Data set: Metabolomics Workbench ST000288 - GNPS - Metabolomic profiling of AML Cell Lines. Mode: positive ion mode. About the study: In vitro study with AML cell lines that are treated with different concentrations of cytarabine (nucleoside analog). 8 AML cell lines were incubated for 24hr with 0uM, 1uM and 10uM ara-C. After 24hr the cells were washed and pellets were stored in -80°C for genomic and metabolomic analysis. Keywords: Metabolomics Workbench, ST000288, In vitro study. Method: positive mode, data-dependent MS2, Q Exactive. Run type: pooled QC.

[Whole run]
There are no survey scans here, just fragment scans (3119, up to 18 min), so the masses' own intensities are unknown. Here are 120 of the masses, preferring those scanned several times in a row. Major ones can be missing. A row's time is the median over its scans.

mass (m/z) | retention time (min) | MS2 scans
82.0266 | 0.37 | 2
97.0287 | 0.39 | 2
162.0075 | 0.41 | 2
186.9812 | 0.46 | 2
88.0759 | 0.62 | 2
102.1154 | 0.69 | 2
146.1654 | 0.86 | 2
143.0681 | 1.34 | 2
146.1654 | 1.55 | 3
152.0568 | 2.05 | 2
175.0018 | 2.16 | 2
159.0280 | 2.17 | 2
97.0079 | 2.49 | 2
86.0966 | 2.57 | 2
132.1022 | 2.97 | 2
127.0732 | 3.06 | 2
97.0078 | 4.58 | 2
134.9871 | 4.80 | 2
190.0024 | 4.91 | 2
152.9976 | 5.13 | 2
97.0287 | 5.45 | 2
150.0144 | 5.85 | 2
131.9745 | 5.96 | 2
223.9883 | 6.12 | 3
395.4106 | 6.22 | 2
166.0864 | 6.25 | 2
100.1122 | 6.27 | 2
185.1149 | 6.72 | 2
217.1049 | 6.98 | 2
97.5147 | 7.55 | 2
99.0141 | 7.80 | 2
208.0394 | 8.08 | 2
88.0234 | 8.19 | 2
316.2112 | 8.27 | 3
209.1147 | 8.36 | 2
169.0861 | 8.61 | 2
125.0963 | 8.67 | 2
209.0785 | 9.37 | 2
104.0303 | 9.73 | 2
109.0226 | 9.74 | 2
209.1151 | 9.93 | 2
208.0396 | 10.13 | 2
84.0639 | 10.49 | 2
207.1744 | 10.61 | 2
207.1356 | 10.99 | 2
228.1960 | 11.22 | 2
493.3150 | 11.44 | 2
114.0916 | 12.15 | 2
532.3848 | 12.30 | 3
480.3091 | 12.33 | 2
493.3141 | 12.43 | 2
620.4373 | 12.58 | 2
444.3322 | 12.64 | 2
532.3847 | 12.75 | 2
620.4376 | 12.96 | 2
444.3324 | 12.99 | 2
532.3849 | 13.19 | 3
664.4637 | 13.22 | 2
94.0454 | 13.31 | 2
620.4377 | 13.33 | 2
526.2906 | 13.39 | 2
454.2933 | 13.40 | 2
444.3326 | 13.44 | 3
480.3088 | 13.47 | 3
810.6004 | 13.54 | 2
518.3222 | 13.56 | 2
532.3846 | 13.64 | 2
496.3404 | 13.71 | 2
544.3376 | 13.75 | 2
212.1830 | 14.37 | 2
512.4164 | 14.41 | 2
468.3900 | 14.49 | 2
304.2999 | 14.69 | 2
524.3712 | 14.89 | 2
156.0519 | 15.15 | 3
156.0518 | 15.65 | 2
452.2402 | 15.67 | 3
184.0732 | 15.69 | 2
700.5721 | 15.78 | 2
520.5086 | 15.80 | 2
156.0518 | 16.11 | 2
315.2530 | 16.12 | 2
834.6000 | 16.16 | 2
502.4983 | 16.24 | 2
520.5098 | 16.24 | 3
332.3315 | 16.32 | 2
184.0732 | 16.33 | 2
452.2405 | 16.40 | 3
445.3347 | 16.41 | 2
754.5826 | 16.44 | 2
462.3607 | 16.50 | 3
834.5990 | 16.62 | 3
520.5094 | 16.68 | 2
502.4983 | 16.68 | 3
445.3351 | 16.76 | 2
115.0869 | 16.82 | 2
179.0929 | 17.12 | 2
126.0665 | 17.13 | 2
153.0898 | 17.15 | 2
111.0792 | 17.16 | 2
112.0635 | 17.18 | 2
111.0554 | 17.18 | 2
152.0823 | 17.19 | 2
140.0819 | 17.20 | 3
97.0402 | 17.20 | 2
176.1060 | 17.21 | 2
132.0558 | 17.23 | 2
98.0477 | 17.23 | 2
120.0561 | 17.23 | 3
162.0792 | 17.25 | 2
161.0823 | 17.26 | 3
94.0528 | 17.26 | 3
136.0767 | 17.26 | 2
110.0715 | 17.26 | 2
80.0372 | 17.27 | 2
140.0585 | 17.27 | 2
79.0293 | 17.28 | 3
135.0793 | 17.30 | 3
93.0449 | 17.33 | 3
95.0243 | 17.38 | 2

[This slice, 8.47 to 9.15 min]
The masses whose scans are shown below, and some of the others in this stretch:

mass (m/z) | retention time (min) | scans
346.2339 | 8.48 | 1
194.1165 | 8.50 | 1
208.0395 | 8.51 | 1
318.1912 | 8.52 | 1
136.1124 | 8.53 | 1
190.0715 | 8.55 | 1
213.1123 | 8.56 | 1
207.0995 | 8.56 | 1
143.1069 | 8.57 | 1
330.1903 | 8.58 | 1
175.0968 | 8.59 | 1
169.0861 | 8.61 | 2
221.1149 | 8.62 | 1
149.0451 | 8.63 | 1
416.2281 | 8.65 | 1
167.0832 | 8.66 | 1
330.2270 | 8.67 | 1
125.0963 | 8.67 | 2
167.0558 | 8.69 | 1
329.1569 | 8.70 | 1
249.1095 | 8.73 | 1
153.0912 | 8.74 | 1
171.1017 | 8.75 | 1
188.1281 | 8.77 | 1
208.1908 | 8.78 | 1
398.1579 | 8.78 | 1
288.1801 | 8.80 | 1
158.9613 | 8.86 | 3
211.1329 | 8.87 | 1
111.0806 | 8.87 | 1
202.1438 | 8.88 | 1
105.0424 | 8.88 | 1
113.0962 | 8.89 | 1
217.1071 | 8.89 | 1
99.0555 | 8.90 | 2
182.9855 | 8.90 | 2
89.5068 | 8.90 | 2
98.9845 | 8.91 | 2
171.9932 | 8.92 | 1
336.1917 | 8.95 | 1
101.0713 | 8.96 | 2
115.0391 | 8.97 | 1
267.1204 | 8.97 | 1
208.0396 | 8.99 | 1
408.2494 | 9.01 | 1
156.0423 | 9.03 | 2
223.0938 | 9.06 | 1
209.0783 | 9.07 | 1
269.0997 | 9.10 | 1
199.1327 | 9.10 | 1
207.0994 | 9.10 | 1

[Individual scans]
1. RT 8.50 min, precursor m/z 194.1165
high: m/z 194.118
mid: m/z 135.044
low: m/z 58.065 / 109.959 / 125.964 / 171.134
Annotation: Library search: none. No formula scored well. Mass differences fit C3H9N to 135.044.

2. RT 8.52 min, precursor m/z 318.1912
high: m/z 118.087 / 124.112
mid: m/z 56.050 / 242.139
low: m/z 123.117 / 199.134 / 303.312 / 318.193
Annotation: Best ion formula, uncertain: C15H28NO6+. Confidence 0.51.
Peak formulas, by exact mass:
56.050 C3H6N+
118.087 C5H12NO2+
123.117 C9H15+
124.112 C8H14N+
199.134 C11H19O3+
242.139 C12H20NO4+ loss of C3H8O2
318.193 precursor

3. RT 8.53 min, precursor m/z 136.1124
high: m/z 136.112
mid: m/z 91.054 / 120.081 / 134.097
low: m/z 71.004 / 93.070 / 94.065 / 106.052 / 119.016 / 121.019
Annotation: Composition C9H14N+; not identified further. Confidence 0.99.
Peak formulas, by exact mass:
91.054 C7H7+ loss of C2H7N
93.070 C7H9+ loss of C2H5N
94.065 C6H8N+ loss of C3H6
120.081 C8H10N+ loss of CH4
136.112 precursor

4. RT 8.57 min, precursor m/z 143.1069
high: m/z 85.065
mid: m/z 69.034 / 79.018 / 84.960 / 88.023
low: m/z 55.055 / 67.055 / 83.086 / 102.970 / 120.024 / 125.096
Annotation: Composition C8H15O2+; not identified further. Confidence 1.00.
Candidates for C8H14O2 [M+H]+, with the chance of each:
6-Methylheptan-2,4-dione, CC(=O)CC(=O)CC(C)C: 0.07
4-methylheptane-2,6-dione, CC(=O)CC(C)CC(C)=O: 0.04
not listed: 0.89
Peak formulas, by exact mass:
55.055 C4H7+ loss of C4H8O2
67.055 C5H7+ loss of C3H8O2
69.034 C4H5O+ loss of C4H10O
83.086 C6H11+ loss of C2H4O2
85.065 C5H9O+ loss of C3H6O
125.096 C8H13O+ loss of H2O

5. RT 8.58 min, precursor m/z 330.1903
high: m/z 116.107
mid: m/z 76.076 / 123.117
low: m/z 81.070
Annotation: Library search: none. Candidate ion formulas, none certain: C16H28NO6+ 0.43.

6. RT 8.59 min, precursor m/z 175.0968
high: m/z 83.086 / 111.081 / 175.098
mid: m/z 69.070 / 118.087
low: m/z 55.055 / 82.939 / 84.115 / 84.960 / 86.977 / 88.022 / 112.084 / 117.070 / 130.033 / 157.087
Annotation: Tentatively Suberic acid, O=C(O)CCCCCCC(=O)O (C8H14O4, [M+H]+). Confidence 0.54. Class: Fatty Acyls.
Candidates for C8H14O4 [M+H]+, with the chance of each:
Suberic acid, O=C(O)CCCCCCC(=O)O: 0.54
not listed: 0.46
Peak formulas, by exact mass:
55.055 C4H7+
69.070 C5H9+
83.086 C6H11+ loss of C2H4O4
111.081 C7H11O+ loss of CH2O2 + H2O
157.087 C8H13O3+ loss of H2O
175.098 precursor

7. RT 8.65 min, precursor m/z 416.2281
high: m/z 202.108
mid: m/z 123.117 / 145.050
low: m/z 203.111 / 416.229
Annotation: Likely formula C20H33NO8 ([M+H]+, ion C20H34NO8+). Confidence 0.91.
Candidates for C20H33NO8 [M+H]+, with the chance of each:
COC(=O)CCC(=O)OC1CC(C)(C)N(CCOC(=O)CCC(=O)O)C(C)(C)C1 (in silico): 0.21
not listed: 0.79
Peak formulas, by exact mass:
123.117 C9H15+
145.050 C6H9O4+
202.108 C9H16NO4+
416.229 precursor

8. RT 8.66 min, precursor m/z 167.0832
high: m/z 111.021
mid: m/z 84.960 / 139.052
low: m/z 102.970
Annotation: Likely formula C6H15O3P ([M+H]+, ion C6H16O3P+). Confidence 0.95.
Candidates for C6H15O3P [M+H]+, with the chance of each:
1-[ethoxy(ethyl)phosphoryl]oxyethane, CCOP(=O)(CC)OCC: 0.43
Triethylphosphite, CCOP(OCC)OCC: 0.10
2-diethoxyphosphanylethanol, CCOP(CCO)OCC: 0.03
not listed: 0.44
Peak formulas, by exact mass:
111.021 C2H8O3P+ loss of C4H8
139.052 C4H12O3P+ loss of C2H4

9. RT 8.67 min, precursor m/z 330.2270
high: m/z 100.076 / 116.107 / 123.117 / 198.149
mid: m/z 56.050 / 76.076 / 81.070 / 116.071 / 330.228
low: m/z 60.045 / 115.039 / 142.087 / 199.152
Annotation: Likely formula C17H31NO5 ([M+H]+, ion C17H32NO5+). Confidence 0.93.
Peak formulas, by exact mass:
56.050 C3H6N+
60.045 C2H6NO+
76.076 C3H10NO+
81.070 C6H9+
100.076 C5H10NO+
115.039 C5H7O3+
116.071 C5H10NO2+
116.107 C6H14NO+
123.117 C9H15+
142.087 C7H12NO2+
198.149 C11H20NO2+
330.228 precursor

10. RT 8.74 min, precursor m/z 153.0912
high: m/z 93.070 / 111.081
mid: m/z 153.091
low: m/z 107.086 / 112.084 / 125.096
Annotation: Composition C9H13O2+; not identified further. Confidence 1.00.
Peak formulas, by exact mass:
93.070 C7H9+ loss of C2H4O2
107.086 C8H11+ loss of CH2O2
111.081 C7H11O+ loss of C2H2O
125.096 C8H13O+ loss of CO
153.091 precursor

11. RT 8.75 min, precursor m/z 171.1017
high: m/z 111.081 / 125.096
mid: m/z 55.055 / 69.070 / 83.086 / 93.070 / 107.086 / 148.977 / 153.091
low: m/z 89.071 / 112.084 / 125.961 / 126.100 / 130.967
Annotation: Likely formula C9H14O3 ([M+H]+, ion C9H15O3+). Confidence 0.94.
Peak formulas, by exact mass:
55.055 C4H7+
69.070 C5H9+
83.086 C6H11+ loss of C3H4O3
93.070 C7H9+ loss of C2H6O3
107.086 C8H11+ loss of CH2O2 + H2O
111.081 C7H11O+ loss of C2H4O2
125.096 C8H13O+ loss of CH2O2
153.091 C9H13O2+ loss of H2O

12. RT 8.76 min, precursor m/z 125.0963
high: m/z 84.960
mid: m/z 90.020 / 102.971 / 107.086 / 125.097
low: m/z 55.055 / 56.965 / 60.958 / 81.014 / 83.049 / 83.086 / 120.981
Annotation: Likely formula C8H12O ([M+H]+, ion C8H13O+). Some main peaks are unassigned, so the spectrum may be mixed.

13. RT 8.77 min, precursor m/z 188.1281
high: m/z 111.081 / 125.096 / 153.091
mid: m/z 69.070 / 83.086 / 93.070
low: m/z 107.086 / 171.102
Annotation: Comes out with scan 11, and the two masses fit one molecule, C9H14O3, as [M+H]+ there and [M+NH4]+ here. So this ion is probably C9H18NO3+.
Peak formulas, by exact mass:
69.070 C5H9+
83.086 C6H11+
93.070 C7H9+
107.086 C8H11+
111.081 C7H11O+ loss of C2H7NO2
125.096 C8H13O+ loss of CH5NO2
153.091 C9H13O2+ loss of H2O + NH3
171.102 C9H15O3+ loss of NH3

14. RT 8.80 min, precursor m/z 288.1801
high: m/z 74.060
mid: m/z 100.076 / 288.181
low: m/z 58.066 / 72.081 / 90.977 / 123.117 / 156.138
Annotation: Likely formula C14H25NO5 ([M+H]+, ion C14H26NO5+). Confidence 0.99.
Candidates for C14H25NO5 [M+H]+, with the chance of each:
COC(=O)CCC(=O)OC1CC(C)(C)N(O)C(C)(C)C1: 0.16
CC1(C)CC(OC(=O)CCCC(=O)O)CC(C)(C)N1O (in silico): 0.11
CC(CC(=O)O)C(=O)OC1CC(C)(C)N(O)C(C)(C)C1: 0.04
not listed: 0.69
Peak formulas, by exact mass:
58.066 C3H8N+
72.081 C4H10N+
74.060 C3H8NO+
100.076 C5H10NO+
123.117 C9H15+
156.138 C9H18NO+
288.181 precursor

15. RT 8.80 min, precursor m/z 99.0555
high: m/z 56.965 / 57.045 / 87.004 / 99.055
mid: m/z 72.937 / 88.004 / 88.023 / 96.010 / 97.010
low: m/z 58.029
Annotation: Best ion formula, uncertain: C4H7N2O+. This spectrum alone may not be enough to confirm it.

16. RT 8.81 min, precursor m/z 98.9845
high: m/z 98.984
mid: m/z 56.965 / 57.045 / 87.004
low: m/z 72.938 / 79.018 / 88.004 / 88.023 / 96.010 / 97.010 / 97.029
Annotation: Best ion formula, uncertain: C2H4KO2+. This spectrum alone may not be enough to confirm it.

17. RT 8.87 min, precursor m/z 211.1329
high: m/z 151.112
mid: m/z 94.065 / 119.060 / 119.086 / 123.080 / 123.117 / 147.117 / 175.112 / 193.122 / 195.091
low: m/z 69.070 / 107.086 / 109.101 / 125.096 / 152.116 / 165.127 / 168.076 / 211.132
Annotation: Likely formula C12H18O3 ([M+H]+, ion C12H19O3+). Confidence 0.92.
Candidates for C12H18O3 [M+H]+, with the chance of each:
Jasmonic acid, CCC=CCC1C(=O)CCC1CC(=O)O: 0.23
9-ethyl-6,12-dioxatricyclo[7.2.1.01,7]dodecan-5-one, CCC12CCC3(CCCC(=O)OC3C1)O2: 0.09
4a,7,7-trimethyl-4,6,8,8a-tetrahydro-3H-chromene-2,5-dione, CC1(C)CC(=O)C2(C)CCC(=O)OC2C1: 0.04
2,5'-dimethyl-5'-vinylhexahydro-2,2'-bifuran-5(2h)-one, C=CC1(C)CCC(C2(C)CCC(=O)O2)O1: 0.03
not listed: 0.61
Peak formulas, by exact mass:
69.070 C5H9+
107.086 C8H11+
109.101 C8H13+
119.086 C9H11+ loss of C3H8O3
123.080 C8H11O+ loss of C4H8O2
123.117 C9H15+ loss of C3H4O3
125.096 C8H13O+ loss of C4H6O2
147.117 C11H15+ loss of CH2O2 + H2O
151.112 C10H15O+ loss of C2H4O2
165.127 C11H17O+ loss of CH2O2
175.112 C12H15O+ loss of 2 H2O
193.122 C12H17O2+ loss of H2O
211.132 precursor

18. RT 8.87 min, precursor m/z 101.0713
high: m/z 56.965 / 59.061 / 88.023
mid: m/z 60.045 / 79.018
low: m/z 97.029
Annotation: Best ion formula, uncertain: C4H9N2O+. Another ion of the same compound would help confirm this. Some main peaks are unassigned, so the spectrum may be mixed.

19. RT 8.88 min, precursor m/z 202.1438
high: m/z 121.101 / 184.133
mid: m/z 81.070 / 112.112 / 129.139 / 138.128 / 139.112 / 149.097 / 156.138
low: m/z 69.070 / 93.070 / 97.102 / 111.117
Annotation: Composition C10H20NO3+; not identified further. Confidence 1.00. Class: Fatty Acyls.
Peak formulas, by exact mass:
69.070 C5H9+
81.070 C6H9+
93.070 C7H9+
97.102 C7H13+
111.117 C8H15+ loss of C2H5NO3
112.112 C7H14N+ loss of C3H6O3
121.101 C9H13+
138.128 C9H16N+ loss of CH2O2 + H2O
139.112 C9H15O+ loss of CH5NO2
149.097 C10H13O+ loss of 2 H2O + NH3
156.138 C9H18NO+ loss of CH2O2
184.133 C10H18NO2+ loss of H2O

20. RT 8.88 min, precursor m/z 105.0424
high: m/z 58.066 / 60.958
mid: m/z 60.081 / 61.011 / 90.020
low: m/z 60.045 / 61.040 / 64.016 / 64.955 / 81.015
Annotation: Best ion formula, uncertain: C4H6N2Na+. Another ion of the same compound would help confirm this. Some main peaks are unassigned, so the spectrum may be mixed.

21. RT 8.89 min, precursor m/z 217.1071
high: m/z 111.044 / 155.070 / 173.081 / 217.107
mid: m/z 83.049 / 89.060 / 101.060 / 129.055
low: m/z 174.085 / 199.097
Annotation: Tentatively Lactone G (AA-DEG), O=C1CCCCC(=O)OCCOCCO1 (C10H16O5, [M+H]+). Confidence 0.62.
Candidates for C10H16O5 [M+H]+, with the chance of each:
Lactone G (AA-DEG), O=C1CCCCC(=O)OCCOCCO1: 0.62
not listed: 0.38
Peak formulas, by exact mass:
83.049 C5H7O+
89.060 C4H9O2+
101.060 C5H9O2+
111.044 C6H7O2+
129.055 C6H9O3+ loss of C4H8O2
155.070 C8H11O3+ loss of C2H6O2
173.081 C8H13O4+ loss of C2H4O
199.097 C10H15O4+ loss of H2O
217.107 precursor

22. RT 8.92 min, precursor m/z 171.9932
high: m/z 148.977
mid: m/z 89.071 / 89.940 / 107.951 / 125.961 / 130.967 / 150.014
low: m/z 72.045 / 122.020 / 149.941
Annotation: Reads as inorganic or metal-containing ion. Confidence 0.80.

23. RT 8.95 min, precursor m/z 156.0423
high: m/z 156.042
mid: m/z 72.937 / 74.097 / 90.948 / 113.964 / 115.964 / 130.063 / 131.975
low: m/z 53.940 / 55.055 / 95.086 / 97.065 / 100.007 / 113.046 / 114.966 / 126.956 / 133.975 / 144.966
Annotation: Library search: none. No formula scored well.

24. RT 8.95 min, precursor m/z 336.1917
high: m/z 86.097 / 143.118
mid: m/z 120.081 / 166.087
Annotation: Likely formula C17H25N3O4 ([M+H]+, ion C17H26N3O4+). Confidence 0.99.
Candidates for C17H25N3O4 [M+H]+, with the chance of each:
Gly-Leu-Phe, CC(C)CC(NC(=O)CN)C(=O)NC(Cc1ccccc1)C(=O)O: 0.20
Leu-Gly-Phe, CC(C)CC(N)C(=O)NCC(=O)NC(Cc1ccccc1)C(=O)O: 0.05
Val-Ala-Phe, CC(NC(=O)C(N)C(C)C)C(=O)NC(Cc1ccccc1)C(=O)O: 0.04
not listed: 0.71
Peak formulas, by exact mass:
86.097 C5H12N+
120.081 C8H10N+
143.118 C7H15N2O+
166.087 C9H12NO2+

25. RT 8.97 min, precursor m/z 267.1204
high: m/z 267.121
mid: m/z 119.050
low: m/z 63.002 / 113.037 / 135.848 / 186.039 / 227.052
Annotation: Composition C12H20NaO5+; not identified further. Another ion of the same compound would help confirm this. Confidence 0.96.
Peak formulas, by exact mass:
119.050 C8H7O+
267.121 precursor

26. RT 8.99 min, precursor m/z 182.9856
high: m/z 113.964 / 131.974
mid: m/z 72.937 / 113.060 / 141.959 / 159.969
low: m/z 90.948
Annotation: Reads as inorganic or metal-containing ion. Confidence 0.80.

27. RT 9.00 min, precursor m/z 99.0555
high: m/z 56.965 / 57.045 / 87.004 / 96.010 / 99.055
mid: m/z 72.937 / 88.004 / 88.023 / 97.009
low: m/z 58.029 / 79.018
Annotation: Best ion formula, uncertain: C4H7N2O+. This spectrum alone may not be enough to confirm it.

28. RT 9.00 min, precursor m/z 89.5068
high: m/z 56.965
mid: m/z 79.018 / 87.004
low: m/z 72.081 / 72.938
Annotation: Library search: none. No formula scored well.

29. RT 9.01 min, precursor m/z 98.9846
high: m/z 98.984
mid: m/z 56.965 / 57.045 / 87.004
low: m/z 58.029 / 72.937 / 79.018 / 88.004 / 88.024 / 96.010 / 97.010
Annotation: Best ion formula, uncertain: C2H4KO2+. This spectrum alone may not be enough to confirm it.

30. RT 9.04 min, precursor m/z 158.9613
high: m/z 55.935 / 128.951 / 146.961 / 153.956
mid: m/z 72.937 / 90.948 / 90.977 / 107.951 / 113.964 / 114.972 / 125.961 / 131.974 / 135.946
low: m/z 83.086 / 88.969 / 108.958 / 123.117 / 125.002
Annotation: Reads as salt cluster ion. Confidence 0.80.

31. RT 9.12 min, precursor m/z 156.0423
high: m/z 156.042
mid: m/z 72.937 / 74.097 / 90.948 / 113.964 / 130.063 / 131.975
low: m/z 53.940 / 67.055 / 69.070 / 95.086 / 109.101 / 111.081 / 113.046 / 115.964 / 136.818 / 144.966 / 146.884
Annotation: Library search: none. No formula scored well.

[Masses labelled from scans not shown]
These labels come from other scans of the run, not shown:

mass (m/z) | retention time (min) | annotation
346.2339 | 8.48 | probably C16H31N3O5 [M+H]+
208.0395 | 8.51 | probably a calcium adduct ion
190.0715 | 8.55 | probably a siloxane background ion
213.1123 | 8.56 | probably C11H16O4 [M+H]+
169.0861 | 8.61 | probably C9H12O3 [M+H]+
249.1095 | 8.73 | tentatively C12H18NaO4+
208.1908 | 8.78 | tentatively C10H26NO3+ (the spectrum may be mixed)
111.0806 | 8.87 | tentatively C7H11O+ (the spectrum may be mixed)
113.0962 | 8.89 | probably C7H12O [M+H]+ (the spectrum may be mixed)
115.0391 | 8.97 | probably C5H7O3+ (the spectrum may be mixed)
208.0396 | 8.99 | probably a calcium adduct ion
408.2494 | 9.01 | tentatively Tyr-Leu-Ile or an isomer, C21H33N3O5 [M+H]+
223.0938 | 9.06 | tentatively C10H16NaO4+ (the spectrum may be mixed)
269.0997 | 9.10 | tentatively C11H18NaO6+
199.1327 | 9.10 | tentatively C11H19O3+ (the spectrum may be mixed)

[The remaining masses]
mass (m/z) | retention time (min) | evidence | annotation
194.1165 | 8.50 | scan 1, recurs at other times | unassigned (perhaps background, or a peak's tail)
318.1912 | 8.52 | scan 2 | tentatively C15H28NO6+
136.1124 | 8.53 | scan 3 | C9H14N+
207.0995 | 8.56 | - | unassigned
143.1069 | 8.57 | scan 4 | C8H15O2+
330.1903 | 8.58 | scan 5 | unassigned
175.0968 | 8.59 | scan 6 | tentatively Suberic acid, C8H14O4 [M+H]+
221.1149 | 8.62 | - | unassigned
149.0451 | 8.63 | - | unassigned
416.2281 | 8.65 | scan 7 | probably C20H33NO8 [M+H]+
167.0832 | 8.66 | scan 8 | probably C6H15O3P [M+H]+
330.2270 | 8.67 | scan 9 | probably C17H31NO5 [M+H]+
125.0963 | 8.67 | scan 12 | probably C8H12O [M+H]+ (the spectrum may be mixed)
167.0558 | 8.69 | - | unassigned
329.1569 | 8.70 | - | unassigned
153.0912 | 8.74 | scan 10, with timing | probably [M+H-H2O]+ of the molecule that gives 171.1017 (C9H14O3)
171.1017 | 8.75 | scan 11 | probably C9H14O3 [M+H]+
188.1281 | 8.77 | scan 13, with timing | probably [M+NH4]+ of the molecule that gives 171.1017 (C9H14O3)
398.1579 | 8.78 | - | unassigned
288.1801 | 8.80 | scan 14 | probably C14H25NO5 [M+H]+
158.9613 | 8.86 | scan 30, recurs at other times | probably a salt cluster ion (perhaps background, or a peak's tail)
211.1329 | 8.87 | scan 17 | probably C12H18O3 [M+H]+
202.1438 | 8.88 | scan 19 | C10H20NO3+
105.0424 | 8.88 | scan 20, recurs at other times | tentatively C4H6N2Na+ (the spectrum may be mixed) (perhaps background, or a peak's tail)
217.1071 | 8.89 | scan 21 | tentatively Lactone G (AA-DEG), C10H16O5 [M+H]+, usually a lab contaminant
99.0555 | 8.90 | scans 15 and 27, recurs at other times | tentatively C4H7N2O+ (perhaps background, or a peak's tail)
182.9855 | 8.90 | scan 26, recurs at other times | probably an inorganic or metal-containing ion (perhaps background, or a peak's tail)
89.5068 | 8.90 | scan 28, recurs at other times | unassigned (perhaps background, or a peak's tail)
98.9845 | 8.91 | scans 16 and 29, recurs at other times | tentatively C2H4KO2+ (perhaps background, or a peak's tail)
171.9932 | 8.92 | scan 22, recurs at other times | probably an inorganic or metal-containing ion (perhaps background, or a peak's tail)
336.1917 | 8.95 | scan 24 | probably C17H25N3O4 [M+H]+
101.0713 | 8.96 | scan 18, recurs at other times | tentatively C4H9N2O+ (the spectrum may be mixed) (perhaps background, or a peak's tail)
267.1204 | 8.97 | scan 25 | probably C12H20NaO5+
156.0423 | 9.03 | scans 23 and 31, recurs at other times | unassigned (perhaps background, or a peak's tail)
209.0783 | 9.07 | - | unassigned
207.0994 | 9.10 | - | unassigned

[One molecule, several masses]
- At 8.75 min, 3 masses probably come from one molecule, C9H14O3: 171.1017 [M+H]+, 188.1281 [M+NH4]+ and 153.0912 [M+H-H2O]+.